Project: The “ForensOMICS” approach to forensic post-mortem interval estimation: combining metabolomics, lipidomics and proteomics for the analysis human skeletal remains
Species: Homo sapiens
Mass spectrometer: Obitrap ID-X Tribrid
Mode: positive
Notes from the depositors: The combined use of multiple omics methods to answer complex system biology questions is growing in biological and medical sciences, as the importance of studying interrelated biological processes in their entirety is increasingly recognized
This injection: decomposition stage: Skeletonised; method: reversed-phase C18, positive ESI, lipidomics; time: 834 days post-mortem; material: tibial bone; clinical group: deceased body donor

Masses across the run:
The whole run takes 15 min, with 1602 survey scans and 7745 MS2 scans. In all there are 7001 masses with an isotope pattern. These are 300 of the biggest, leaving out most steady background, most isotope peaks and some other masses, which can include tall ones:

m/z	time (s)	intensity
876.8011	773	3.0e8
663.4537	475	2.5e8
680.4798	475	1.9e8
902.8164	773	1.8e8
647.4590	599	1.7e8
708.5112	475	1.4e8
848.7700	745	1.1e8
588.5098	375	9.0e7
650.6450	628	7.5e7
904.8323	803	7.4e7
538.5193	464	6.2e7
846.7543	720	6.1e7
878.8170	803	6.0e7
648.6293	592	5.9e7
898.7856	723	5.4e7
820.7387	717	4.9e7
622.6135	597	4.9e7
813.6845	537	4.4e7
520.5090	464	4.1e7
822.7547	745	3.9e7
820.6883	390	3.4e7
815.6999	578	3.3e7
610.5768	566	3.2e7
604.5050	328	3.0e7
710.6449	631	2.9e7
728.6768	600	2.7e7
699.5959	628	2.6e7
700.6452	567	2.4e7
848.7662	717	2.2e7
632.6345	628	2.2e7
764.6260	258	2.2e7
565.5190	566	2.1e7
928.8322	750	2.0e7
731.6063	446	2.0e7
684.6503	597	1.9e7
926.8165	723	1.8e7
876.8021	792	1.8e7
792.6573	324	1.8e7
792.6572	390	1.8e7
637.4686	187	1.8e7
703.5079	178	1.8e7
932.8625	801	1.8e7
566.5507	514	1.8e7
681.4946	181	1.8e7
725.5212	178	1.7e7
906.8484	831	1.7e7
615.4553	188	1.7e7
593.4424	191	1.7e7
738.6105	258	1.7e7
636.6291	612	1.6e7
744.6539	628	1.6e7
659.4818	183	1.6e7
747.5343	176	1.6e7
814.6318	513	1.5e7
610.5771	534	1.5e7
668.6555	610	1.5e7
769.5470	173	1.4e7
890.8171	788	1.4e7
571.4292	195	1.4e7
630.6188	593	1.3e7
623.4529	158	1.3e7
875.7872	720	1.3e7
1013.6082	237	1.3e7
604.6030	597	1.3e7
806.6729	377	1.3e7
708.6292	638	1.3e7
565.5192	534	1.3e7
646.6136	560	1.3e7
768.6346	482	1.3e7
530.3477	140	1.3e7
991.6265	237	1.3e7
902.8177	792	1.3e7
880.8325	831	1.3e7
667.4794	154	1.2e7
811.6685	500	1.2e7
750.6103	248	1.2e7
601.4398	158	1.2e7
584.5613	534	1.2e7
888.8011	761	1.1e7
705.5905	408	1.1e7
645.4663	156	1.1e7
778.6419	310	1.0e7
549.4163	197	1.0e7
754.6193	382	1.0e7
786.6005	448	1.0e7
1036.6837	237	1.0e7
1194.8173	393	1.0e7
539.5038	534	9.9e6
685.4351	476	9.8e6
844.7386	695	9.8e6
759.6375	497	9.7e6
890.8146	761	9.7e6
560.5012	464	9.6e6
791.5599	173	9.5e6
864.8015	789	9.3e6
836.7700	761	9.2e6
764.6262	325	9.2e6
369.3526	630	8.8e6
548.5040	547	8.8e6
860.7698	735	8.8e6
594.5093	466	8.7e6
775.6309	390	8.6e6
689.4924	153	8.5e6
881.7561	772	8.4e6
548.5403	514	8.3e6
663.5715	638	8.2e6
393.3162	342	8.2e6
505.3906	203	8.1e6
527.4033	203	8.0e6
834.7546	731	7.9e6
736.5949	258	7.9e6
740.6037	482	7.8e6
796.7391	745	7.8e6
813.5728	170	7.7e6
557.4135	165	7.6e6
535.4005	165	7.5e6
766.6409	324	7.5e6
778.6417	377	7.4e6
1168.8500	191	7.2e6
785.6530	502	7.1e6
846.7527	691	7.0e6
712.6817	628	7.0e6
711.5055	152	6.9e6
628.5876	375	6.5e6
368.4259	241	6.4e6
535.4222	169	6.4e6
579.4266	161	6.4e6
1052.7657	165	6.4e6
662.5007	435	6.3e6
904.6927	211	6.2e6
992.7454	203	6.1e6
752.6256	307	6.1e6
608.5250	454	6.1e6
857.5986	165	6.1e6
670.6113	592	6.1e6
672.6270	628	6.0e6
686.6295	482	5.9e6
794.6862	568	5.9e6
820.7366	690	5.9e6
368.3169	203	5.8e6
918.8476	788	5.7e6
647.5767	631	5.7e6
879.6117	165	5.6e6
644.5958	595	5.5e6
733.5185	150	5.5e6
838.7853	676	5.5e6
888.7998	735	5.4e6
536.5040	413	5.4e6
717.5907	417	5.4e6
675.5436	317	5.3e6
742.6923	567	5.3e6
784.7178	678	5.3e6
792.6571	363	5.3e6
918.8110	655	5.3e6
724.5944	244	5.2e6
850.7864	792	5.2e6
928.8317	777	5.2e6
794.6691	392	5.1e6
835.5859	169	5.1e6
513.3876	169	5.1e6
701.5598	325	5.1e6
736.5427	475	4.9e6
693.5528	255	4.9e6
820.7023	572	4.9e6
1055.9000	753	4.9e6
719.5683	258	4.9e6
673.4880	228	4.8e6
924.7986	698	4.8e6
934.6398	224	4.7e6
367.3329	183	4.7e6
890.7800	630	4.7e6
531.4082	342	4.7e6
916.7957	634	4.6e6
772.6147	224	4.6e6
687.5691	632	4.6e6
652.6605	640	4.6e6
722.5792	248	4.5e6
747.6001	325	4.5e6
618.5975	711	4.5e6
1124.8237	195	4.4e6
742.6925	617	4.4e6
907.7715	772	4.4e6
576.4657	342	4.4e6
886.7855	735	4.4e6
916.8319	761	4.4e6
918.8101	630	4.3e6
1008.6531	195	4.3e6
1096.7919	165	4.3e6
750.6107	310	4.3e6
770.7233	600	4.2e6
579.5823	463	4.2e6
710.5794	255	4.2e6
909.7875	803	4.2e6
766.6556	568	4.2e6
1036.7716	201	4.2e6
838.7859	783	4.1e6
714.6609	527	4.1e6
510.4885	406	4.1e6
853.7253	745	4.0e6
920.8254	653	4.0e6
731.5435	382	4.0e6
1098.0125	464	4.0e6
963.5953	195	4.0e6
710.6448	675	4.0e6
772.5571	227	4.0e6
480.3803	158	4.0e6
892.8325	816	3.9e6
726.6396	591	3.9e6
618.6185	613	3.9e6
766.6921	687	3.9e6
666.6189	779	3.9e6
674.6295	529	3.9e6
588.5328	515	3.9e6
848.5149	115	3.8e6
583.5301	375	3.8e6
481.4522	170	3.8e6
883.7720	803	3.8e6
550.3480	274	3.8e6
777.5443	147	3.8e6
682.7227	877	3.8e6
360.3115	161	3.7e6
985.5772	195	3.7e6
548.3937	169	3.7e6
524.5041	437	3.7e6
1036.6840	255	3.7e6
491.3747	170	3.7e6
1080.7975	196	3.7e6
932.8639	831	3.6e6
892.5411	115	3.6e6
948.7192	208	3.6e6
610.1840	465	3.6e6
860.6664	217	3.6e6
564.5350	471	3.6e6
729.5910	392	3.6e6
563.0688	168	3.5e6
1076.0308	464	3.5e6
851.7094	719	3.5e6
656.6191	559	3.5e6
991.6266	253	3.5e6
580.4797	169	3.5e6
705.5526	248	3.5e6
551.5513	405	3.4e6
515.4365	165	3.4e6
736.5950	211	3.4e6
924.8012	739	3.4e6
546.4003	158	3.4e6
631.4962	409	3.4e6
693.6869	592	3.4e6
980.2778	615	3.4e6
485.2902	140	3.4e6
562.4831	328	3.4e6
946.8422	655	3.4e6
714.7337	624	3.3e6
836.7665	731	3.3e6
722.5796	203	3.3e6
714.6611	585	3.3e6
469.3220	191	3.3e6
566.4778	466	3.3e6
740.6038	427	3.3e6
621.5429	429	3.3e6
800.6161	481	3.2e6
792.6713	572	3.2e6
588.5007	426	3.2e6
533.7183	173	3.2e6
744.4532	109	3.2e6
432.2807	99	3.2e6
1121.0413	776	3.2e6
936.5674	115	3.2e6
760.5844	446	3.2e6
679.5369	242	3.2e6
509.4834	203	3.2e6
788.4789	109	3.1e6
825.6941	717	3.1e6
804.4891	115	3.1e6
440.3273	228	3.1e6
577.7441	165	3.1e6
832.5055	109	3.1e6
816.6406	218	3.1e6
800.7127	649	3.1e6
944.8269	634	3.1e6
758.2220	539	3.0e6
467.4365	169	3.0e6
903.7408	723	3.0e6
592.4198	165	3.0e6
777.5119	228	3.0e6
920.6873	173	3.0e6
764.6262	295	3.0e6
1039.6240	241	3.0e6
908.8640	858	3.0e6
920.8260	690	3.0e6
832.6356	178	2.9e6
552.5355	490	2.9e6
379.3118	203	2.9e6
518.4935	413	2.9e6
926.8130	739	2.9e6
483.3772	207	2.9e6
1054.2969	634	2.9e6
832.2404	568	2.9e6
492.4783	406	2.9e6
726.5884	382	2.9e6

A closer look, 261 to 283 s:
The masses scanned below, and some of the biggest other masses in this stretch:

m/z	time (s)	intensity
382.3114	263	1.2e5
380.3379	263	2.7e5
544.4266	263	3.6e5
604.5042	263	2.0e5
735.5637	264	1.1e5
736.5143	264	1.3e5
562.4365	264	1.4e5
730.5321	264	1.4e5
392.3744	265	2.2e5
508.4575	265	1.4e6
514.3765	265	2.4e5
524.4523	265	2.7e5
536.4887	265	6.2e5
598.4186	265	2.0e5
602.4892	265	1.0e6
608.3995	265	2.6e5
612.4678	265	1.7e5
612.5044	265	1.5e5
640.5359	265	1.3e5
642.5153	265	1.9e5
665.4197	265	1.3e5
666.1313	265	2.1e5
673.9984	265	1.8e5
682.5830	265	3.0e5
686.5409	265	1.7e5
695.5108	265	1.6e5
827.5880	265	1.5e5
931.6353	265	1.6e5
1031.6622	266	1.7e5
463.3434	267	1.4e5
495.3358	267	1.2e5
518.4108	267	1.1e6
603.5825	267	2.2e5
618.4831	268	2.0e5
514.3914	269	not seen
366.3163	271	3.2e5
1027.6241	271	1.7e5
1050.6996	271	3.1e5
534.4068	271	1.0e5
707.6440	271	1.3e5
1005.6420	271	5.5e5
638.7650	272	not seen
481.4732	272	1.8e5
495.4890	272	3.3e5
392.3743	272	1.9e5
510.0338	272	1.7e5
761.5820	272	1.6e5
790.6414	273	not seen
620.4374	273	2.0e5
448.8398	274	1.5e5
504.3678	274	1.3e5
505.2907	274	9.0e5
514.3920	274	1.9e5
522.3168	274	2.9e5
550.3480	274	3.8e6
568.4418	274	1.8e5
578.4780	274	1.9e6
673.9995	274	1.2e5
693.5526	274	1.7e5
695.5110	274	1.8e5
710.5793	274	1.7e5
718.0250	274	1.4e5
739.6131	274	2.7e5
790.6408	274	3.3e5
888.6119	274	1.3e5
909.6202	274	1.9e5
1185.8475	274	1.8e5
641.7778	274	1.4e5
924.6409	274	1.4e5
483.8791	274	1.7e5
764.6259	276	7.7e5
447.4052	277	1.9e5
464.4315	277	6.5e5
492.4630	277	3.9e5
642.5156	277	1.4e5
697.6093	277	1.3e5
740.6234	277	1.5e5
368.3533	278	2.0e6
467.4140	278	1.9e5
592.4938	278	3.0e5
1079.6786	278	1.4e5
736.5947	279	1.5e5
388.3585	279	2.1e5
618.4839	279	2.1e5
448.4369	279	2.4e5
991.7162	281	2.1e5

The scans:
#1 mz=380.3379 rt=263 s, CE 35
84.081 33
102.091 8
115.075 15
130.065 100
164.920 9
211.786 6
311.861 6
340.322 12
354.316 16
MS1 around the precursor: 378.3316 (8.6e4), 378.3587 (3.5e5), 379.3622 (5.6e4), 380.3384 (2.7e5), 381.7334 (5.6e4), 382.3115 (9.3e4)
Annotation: By mass alone: 130.065 C9H8N+, 115.075 C6H11O2+, 102.091 C5H12NO+, 84.081 C5H10N+.

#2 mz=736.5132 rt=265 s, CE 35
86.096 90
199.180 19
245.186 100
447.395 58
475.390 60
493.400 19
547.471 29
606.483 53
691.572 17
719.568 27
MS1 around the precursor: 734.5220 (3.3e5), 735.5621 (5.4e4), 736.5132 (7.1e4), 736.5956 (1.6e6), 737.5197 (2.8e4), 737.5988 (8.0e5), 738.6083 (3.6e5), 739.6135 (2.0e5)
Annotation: By mass alone: 86.096 C5H12N+. The spectrum may be mixed.

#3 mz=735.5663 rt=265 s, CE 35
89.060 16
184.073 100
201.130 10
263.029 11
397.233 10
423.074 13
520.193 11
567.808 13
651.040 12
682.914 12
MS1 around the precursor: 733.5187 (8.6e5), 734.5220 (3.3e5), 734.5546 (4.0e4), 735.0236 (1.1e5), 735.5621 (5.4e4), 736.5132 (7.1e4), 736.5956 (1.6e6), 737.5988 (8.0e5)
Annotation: By mass alone: 89.060 C4H9O2+. The spectrum may be mixed.

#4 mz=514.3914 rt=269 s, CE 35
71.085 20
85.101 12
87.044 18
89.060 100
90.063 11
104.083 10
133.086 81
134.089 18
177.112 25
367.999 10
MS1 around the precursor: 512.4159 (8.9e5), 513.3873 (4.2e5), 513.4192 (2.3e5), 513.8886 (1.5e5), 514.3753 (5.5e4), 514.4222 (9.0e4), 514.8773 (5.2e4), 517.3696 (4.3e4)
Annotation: By mass alone: 89.060 C4H9O2+, 87.044 C4H7O2+, 85.101 C6H13+, 71.085 C5H11+.

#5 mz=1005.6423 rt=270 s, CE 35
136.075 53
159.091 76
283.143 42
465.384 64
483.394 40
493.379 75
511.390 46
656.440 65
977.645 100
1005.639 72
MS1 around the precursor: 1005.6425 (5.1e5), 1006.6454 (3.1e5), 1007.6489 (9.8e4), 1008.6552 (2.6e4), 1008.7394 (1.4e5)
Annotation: Losses from the precursor: CO to 977.645. By mass alone: 159.091 C10H11N2+, 136.075 C8H10NO+.

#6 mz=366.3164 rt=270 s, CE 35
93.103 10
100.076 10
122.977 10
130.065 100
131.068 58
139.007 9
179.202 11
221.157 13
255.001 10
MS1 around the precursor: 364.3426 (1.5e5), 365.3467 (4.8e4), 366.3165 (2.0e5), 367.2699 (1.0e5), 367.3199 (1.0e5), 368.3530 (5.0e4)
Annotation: By mass alone: 130.065 C9H8N+, 100.076 C5H10NO+.

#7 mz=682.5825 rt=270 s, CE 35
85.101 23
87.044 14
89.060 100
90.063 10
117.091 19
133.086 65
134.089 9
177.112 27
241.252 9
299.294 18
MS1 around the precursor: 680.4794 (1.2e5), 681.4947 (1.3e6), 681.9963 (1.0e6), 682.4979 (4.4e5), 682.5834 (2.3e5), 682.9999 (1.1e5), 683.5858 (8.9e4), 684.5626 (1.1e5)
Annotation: Ion C37H80NO9+, likely [M+NH4]+ of C37H76O9; structure open. (p = 0.89) The spectrum may be mixed.
Peaks: 85.101 = C6H13+; 87.044 = C4H7O2+; 117.091 = C6H13O2+; 241.252 = C16H33O+; 299.294 = C19H39O2+
Candidates for C37H76O9 [M+NH4]+, with the chance of each: CCCCCCCCCCCCCCCCCCOCC(C)OCC(C)OCC(C)OCCOCCOCCOCCOCCO (in silico) (6%); CCCCCCCCCCCCCCCOCCOCCOCCOCCOCCOCCOCCOCCOCCCCCC (4%); CCCCCCCCCCCCCCCCCCCCCOCCOCCOCCOCCOCCOCCOCCOCCO (in silico) (4%); CCCCCCCCCCCCCCCCCCCOCC(C)OCC(C)OCCOCCOCCOCCOCCOCCO (in silico) (3%); other (83%)

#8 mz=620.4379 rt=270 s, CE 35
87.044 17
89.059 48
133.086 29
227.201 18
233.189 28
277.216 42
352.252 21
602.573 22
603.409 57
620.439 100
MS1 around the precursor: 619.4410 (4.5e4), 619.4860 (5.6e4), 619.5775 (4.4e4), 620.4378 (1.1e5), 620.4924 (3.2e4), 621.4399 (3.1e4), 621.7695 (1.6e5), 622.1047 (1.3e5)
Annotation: Ion C32H62NO10+, likely [M+NH4]+ of C32H58O10; structure open. (p = 0.93).
Peaks: 87.044 = C4H7O2+; 89.059 = C4H9O2+; 227.201 = C14H27O2+; 233.189 = C16H25O+; 277.216 = C18H29O2+; 603.409 = C32H59O10+ (loss of NH3); 620.439 = C32H62NO10+ precursor
Candidates for C32H58O10 [M+NH4]+, with the chance of each: Igepal CA, CC(C)(C)CC(C)(C)c1ccc(OCCOCCOCCOCCOCCOCCOCCOCCOCCO)cc1 (35%); CCCCCCCCc1ccc(OCCOCCOCCOCCOCCOCCOCCOCCOCCO)cc1 (17%); CCCCCCCCc1ccccc1OCCOCCOCCOCCOCCOCCOCCOCCOCCO (3%); other (45%)

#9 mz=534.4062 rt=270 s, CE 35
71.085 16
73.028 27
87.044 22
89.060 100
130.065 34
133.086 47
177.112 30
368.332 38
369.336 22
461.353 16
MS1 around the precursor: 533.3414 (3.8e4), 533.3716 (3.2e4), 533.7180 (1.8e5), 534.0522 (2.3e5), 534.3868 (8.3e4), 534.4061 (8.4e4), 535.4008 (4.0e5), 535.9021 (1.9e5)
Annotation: By mass alone: 130.065 C9H8N+, 89.060 C4H9O2+, 87.044 C4H7O2+, 73.028 C3H5O2+, 71.085 C5H11+. The spectrum may be mixed.

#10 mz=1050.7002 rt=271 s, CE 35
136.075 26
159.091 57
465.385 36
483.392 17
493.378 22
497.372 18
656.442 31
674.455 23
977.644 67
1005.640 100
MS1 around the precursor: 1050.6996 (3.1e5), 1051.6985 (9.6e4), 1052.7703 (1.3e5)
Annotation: Losses from the precursor: C2H7N to 1005.640. By mass alone: 159.091 C10H11N2+, 136.075 C8H10NO+.

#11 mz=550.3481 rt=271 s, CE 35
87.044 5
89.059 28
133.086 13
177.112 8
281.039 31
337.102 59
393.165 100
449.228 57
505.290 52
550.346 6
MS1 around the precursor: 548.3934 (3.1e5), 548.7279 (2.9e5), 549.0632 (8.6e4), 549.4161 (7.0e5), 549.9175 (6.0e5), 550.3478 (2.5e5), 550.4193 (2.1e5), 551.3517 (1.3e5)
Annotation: Losses from the precursor: C2H7N to 505.290. Formula candidates: C29H48N3O7+, score 0.51. Top candidate: [M+H]+ of C29H47N3O7. Assuming C29H48N3O7+: peaks explained: 505.290 C27H41N2O7+, 449.228 C23H33N2O7+, 393.165 C19H25N2O7+, 337.102 C15H17N2O7+, 87.044 C4H7O2+. The spectrum may be mixed.

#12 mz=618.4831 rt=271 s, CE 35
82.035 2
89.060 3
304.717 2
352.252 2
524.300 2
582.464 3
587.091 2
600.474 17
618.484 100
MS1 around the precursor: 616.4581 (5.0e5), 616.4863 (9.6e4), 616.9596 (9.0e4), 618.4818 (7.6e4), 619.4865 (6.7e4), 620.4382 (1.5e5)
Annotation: By mass alone: 89.060 C4H9O2+.

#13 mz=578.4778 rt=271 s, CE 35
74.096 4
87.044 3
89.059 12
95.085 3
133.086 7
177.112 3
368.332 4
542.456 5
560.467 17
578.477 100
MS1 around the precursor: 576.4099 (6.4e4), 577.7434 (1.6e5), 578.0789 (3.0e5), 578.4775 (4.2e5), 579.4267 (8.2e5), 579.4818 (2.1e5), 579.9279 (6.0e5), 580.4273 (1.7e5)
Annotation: Ion formula probably C35H64NO5+. (p = 0.61).
Peaks: 74.096 = C4H12N+; 87.044 = C4H7O2+; 95.085 = C7H11+; 542.456 = C35H60NO3+ (loss of 2 H2O); 560.467 = C35H62NO4+ (loss of H2O); 578.477 = C35H64NO5+ precursor
Candidates for C35H63NO5 [M+H]+, with the chance of each: 35-Amino-30,31,32,33,34-bacteriohopanepentol, CC(C(O)C(O)C(O)C(O)C(O)CN)C1CCC2(C)C1CCC1(C)C2CCC2C3(C)CCCC(C)(C)C3CCC21C (6%); CC1(C)CCCC2(C)C1CCC1(C)C2CCC2C3(C)CCC(C(CO)CC(O)C(O)C(O)C(O)CN)C3CCC21C (5%); other (89%)

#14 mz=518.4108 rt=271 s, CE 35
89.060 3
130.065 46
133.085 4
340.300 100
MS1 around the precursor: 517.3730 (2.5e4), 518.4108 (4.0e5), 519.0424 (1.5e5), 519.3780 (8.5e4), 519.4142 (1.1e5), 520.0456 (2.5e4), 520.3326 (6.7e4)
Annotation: By mass alone: 130.065 C9H8N+. Formula candidates: C34H52N3O+, score 0.14.

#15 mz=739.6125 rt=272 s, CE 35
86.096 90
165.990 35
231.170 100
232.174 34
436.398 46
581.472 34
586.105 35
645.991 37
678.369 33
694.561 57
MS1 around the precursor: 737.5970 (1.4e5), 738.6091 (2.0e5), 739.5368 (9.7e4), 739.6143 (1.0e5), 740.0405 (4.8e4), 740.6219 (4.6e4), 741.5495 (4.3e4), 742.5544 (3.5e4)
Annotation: By mass alone: 86.096 C5H12N+. The spectrum may be mixed.

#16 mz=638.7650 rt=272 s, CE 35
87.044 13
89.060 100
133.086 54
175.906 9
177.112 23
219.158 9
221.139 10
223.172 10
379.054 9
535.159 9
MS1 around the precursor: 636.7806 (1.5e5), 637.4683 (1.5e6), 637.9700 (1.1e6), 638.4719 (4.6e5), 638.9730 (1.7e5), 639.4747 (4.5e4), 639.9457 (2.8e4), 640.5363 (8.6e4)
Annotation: By mass alone: 89.060 C4H9O2+, 87.044 C4H7O2+.

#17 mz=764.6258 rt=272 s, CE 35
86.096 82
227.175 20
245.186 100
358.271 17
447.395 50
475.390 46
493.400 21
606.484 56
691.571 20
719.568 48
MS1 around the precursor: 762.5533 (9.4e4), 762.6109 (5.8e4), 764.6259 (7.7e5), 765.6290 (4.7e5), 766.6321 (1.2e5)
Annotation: Losses from the precursor: C2H7N to 719.568. By mass alone: 86.096 C5H12N+.

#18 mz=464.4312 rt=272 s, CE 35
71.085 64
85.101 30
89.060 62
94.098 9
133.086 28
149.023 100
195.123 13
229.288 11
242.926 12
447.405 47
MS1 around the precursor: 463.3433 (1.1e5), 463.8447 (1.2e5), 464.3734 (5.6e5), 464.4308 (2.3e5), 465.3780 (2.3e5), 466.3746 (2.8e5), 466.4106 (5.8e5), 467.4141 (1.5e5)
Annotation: The ion is C26H58NO5+. This scan alone may not settle the call. (p = 0.97) The spectrum may be mixed.
Peaks: 71.085 = C5H11+; 85.101 = C6H13+; 195.123 = C8H19O5+; 447.405 = C26H55O5+ (loss of NH3)

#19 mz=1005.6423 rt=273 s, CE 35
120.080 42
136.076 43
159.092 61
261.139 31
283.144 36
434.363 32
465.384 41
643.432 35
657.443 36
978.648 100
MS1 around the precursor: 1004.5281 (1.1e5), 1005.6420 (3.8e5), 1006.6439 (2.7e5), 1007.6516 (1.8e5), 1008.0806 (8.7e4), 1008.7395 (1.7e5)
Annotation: By mass alone: 159.092 C10H11N2+, 136.076 C8H10NO+, 120.080 C8H10N+.

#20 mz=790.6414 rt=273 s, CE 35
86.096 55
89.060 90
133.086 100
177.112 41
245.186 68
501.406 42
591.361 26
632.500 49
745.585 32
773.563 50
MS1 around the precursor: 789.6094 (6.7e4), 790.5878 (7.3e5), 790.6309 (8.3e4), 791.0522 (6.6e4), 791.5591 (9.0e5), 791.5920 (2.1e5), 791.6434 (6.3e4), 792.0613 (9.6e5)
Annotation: Losses from the precursor: C2H7N to 745.585. By mass alone: 89.060 C4H9O2+, 86.096 C5H12N+.

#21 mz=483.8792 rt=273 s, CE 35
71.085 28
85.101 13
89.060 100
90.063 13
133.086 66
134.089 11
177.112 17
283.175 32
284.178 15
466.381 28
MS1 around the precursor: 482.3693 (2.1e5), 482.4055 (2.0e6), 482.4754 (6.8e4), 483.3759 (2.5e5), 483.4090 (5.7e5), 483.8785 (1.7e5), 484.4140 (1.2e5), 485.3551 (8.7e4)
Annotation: By mass alone: 89.060 C4H9O2+, 85.101 C6H13+, 71.085 C5H11+. The spectrum may be mixed.

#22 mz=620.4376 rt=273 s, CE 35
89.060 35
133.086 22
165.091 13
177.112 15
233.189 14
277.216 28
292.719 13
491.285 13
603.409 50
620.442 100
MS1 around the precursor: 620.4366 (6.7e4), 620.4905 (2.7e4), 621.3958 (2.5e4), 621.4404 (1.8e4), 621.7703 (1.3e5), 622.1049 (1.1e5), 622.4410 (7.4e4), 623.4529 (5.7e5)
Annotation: Losses from the precursor: NH3 to 603.409. By mass alone: 89.060 C4H9O2+.

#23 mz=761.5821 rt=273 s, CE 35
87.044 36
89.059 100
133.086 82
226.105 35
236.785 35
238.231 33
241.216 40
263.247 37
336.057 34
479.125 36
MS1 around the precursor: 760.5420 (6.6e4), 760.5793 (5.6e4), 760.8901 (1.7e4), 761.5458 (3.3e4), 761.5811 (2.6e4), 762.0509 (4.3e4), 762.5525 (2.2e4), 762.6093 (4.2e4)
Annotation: By mass alone: 89.059 C4H9O2+, 87.044 C4H7O2+. The spectrum may be mixed.

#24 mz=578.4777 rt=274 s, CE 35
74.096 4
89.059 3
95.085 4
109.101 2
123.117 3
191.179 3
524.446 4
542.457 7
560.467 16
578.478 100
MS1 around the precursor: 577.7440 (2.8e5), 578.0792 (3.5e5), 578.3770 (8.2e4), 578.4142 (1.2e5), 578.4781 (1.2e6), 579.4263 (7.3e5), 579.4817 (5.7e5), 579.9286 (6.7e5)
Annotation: Ion C35H64NO5+, likely [M+H]+ of C35H63NO5; structure open. (p = 0.98).
Peaks: 74.096 = C4H12N+; 95.085 = C7H11+; 109.101 = C8H13+; 123.117 = C9H15+; 191.179 = C14H23+; 524.446 = C35H58NO2+ (loss of 3 H2O); 542.457 = C35H60NO3+ (loss of 2 H2O); 560.467 = C35H62NO4+ (loss of H2O); 578.478 = C35H64NO5+ precursor
Candidates for C35H63NO5 [M+H]+, with the chance of each: 35-Amino-30,31,32,33,34-bacteriohopanepentol, CC(C(O)C(O)C(O)C(O)C(O)CN)C1CCC2(C)C1CCC1(C)C2CCC2C3(C)CCCC(C)(C)C3CCC21C (7%); CC1(C)CCCC2(C)C1CCC1(C)C2CCC2C3(C)CCC(C(CO)CC(O)C(O)C(O)C(O)CN)C3CCC21C (3%); other (90%)

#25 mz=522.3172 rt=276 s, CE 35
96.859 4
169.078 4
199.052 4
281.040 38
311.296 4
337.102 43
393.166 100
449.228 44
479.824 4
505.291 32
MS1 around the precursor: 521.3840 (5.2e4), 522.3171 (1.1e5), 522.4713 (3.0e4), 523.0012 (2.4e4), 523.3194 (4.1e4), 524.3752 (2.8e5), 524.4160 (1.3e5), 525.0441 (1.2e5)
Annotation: Precursor ion composition C27H44N3O7+; no structure assigned.
Peaks: 281.040 = C11H9N2O7+; 337.102 = C15H17N2O7+ (loss of C12H27N); 393.166 = C19H25N2O7+ (loss of C8H19N); 449.228 = C23H33N2O7+ (loss of C4H11N); 505.291 = C27H41N2O7+ (loss of NH3)

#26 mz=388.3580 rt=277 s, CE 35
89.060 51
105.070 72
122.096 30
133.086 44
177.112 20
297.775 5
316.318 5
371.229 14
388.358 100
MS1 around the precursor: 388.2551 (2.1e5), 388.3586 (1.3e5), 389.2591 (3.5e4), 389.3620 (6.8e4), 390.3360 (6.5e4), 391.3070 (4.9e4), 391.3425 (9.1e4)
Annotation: By mass alone: 122.096 C8H12N+, 105.070 C8H9+, 89.060 C4H9O2+. The spectrum may be mixed.

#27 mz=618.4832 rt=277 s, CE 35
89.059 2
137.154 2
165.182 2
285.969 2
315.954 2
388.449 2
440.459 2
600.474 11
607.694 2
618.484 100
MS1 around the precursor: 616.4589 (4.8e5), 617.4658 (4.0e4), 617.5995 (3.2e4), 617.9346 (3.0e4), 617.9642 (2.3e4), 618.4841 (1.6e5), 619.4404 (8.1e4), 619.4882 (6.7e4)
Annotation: By mass alone: 89.059 C4H9O2+. Formula candidates: C34H69NO6P+, score 0.58; C36H64N3O5+, score 0.41. Top candidate: [M+H]+ of C34H68NO6P.

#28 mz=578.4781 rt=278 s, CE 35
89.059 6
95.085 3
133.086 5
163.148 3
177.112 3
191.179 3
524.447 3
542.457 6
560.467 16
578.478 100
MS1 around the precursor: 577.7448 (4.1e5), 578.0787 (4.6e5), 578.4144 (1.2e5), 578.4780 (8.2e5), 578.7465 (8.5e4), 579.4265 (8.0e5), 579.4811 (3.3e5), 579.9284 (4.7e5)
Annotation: Ion C35H64NO5+, likely [M+H]+ of C35H63NO5; structure open. (p = 0.96).
Peaks: 95.085 = C7H11+; 163.148 = C12H19+; 191.179 = C14H23+; 524.447 = C35H58NO2+ (loss of 3 H2O); 542.457 = C35H60NO3+ (loss of 2 H2O); 560.467 = C35H62NO4+ (loss of H2O); 578.478 = C35H64NO5+ precursor
Candidates for C35H63NO5 [M+H]+, with the chance of each: 35-Amino-30,31,32,33,34-bacteriohopanepentol, CC(C(O)C(O)C(O)C(O)C(O)CN)C1CCC2(C)C1CCC1(C)C2CCC2C3(C)CCCC(C)(C)C3CCC21C (7%); CC1(C)CCCC2(C)C1CCC1(C)C2CCC2C3(C)CCC(C(CO)CC(O)C(O)C(O)C(O)CN)C3CCC21C (3%); other (90%)

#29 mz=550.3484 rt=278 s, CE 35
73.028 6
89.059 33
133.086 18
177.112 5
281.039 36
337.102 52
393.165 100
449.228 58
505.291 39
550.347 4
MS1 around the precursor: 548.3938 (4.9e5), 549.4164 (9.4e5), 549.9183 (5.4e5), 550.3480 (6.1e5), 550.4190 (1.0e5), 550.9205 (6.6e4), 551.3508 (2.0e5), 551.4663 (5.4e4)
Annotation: Ion formula probably C25H54NNaO8P+. Another ion of the same compound would help confirm this. (p = 0.52) The spectrum may be mixed.
Peaks: 73.028 = C3H5O2+; 89.059 = C4H9O2+; 177.112 = C8H17O4+; 337.102 = C11H23NaO8P+; 393.165 = C15H31NaO8P+ (loss of C10H23N); 449.228 = C19H39NaO8P+ (loss of C6H15N); 505.291 = C23H47NaO8P+ (loss of C2H7N); 550.347 = C25H54NNaO8P+ precursor

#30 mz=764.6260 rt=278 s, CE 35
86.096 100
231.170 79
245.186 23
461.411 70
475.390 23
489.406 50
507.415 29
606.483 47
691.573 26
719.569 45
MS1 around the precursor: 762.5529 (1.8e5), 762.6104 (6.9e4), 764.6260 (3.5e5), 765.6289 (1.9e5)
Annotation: Losses from the precursor: C2H7N to 719.569. By mass alone: 86.096 C5H12N+.

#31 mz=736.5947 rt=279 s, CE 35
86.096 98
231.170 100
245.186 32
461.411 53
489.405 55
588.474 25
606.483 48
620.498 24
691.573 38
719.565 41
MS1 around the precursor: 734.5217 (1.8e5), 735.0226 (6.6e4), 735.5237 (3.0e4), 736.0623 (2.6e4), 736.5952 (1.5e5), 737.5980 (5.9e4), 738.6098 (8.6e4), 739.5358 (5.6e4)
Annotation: Ion formula probably C39H83N3O7P+. Another ion of the same compound would help confirm this. (p = 0.72).
Peaks: 86.096 = C5H12N+; 231.170 = C11H23N2O3+; 245.186 = C12H25N2O3+; 461.411 = C27H58O3P+; 489.405 = C28H58O4P+; 588.474 = C33H67NO5P+ (loss of C6H16N2O2); 606.483 = C33H69NO6P+ (loss of C6H14N2O); 691.573 = C38H80N2O6P+ (loss of CH3NO)

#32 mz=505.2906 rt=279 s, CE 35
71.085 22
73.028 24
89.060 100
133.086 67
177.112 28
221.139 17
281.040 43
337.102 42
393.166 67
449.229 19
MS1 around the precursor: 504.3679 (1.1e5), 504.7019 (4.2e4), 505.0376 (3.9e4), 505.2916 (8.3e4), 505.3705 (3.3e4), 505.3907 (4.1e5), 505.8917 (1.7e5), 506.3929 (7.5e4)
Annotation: Formula candidates: C27H41N2O7+, score 0.55. Assuming C27H41N2O7+: fragment formulas: 449.229 C23H33N2O7+, 393.166 C19H25N2O7+, 337.102 C15H17N2O7+, 281.040 C11H9N2O7+, 73.028 C3H5O2+, 71.085 C5H11+. The spectrum may be mixed.

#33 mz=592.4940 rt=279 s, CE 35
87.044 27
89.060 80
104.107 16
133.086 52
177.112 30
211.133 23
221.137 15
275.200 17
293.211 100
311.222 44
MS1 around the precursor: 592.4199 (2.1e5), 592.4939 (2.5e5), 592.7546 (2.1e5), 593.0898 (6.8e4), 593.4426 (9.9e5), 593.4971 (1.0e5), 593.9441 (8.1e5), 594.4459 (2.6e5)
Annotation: Ion formula probably C36H66NO5+. (p = 0.82) The spectrum may be mixed.
Peaks: 87.044 = C4H7O2+; 211.133 = C12H19O3+; 275.200 = C18H27O2+; 293.211 = C18H29O3+; 311.222 = C18H31O4+

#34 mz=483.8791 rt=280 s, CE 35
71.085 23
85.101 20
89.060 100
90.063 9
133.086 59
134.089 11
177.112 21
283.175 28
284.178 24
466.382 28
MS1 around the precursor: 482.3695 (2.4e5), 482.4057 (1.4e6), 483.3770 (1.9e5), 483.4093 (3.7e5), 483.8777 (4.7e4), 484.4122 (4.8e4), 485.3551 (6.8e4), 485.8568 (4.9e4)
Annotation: By mass alone: 89.060 C4H9O2+, 85.101 C6H13+, 71.085 C5H11+. The spectrum may be mixed.

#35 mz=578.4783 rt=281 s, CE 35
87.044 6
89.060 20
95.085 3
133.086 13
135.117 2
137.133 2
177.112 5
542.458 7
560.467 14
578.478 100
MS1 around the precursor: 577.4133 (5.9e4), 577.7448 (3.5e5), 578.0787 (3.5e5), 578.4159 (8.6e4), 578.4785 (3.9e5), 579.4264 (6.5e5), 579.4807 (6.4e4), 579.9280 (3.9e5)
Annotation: Ion formula probably C35H64NO5+. (p = 0.61) The spectrum may be mixed.
Peaks: 87.044 = C4H7O2+; 95.085 = C7H11+; 135.117 = C10H15+; 137.133 = C10H17+; 542.458 = C35H60NO3+ (loss of 2 H2O); 560.467 = C35H62NO4+ (loss of H2O); 578.478 = C35H64NO5+ precursor
Candidates for C35H63NO5 [M+H]+, with the chance of each: 35-Amino-30,31,32,33,34-bacteriohopanepentol, CC(C(O)C(O)C(O)C(O)C(O)CN)C1CCC2(C)C1CCC1(C)C2CCC2C3(C)CCCC(C)(C)C3CCC21C (6%); CC1(C)CCCC2(C)C1CCC1(C)C2CCC2C3(C)CCC(C(CO)CC(O)C(O)C(O)C(O)CN)C3CCC21C (5%); other (89%)

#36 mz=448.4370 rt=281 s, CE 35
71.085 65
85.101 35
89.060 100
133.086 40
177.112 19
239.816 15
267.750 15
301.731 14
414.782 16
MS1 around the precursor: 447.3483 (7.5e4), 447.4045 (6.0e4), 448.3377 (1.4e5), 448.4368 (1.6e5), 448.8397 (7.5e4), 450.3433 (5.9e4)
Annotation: [M+NH4]+ of C26H54O4; a weak lead is 2-[2-(2-icosoxyethoxy)ethoxy]ethanol, CCCCCCCCCCCCCCCCCCCCOCCOCCOCCO or something close to it. (p = 0.64) The spectrum may be mixed.
Peaks: 71.085 = C5H11+; 85.101 = C6H13+

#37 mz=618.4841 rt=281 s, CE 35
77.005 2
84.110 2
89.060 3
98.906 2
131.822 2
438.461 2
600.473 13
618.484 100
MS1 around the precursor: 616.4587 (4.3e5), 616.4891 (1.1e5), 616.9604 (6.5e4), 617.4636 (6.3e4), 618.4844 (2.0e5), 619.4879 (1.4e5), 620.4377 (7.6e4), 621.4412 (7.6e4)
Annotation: Losses from the precursor: H2O to 600.473. By mass alone: 89.060 C4H9O2+. Formula candidates: C36H64N3O5+, score 0.38.

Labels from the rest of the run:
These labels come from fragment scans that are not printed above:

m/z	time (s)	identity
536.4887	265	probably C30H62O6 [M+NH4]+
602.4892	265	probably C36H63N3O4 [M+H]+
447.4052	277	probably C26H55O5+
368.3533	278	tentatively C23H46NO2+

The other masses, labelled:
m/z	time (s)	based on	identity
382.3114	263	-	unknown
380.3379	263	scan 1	unknown
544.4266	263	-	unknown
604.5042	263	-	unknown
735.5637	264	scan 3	unknown
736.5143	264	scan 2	unknown
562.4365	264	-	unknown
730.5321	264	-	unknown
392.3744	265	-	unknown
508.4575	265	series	likely a PEG-type polymer or detergent, in a series 44.026 Da apart in neutral mass
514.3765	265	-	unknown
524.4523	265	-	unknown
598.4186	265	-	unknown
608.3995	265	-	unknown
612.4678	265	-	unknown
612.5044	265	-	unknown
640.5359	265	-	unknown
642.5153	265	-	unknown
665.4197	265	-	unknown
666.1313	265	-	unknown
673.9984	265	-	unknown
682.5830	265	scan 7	probably C37H76O9 [M+NH4]+ (the spectrum may be mixed)
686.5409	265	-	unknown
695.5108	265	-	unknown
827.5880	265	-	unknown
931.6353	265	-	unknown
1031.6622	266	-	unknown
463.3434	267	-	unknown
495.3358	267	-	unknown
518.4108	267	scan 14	unknown
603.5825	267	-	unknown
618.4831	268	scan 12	unknown
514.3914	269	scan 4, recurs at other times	unknown (perhaps background, or a peak's tail)
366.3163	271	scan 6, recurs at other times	unknown (perhaps background, or a peak's tail)
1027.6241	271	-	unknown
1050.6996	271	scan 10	unknown
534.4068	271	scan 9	unknown
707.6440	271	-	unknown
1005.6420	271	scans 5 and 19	unknown
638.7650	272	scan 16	unknown
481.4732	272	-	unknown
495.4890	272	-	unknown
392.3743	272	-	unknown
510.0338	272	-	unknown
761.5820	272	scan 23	unknown
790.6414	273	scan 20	unknown
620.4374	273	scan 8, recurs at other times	probably C32H58O10 [M+NH4]+ (perhaps background, or a peak's tail)
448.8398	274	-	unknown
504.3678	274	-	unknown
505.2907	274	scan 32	unknown
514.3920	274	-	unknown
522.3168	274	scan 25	C27H44N3O7+
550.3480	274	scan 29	tentatively C25H54NNaO8P+ (the spectrum may be mixed)
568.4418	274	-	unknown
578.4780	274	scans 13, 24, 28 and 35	probably C35H63NO5 [M+H]+
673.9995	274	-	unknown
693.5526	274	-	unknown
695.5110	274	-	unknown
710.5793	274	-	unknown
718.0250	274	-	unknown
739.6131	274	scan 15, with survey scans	probably an isotope peak of 738.6096
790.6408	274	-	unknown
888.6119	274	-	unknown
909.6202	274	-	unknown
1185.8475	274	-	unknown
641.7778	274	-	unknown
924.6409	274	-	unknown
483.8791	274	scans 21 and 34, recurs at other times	unknown (perhaps background, or a peak's tail)
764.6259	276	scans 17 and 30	unknown
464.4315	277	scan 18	probably C26H58NO5+ (the spectrum may be mixed), in a PEG-type series, so probably a contaminant
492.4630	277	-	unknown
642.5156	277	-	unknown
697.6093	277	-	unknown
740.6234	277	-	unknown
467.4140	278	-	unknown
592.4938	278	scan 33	tentatively C36H66NO5+ (the spectrum may be mixed)
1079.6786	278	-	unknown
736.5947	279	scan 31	tentatively C39H83N3O7P+
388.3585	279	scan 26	unknown
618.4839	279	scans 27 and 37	unknown
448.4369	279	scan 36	tentatively 2-[2-(2-icosoxyethoxy)ethoxy]ethanol or an isomer, C26H54O4 [M+NH4]+ (the spectrum may be mixed), usually a lab contaminant
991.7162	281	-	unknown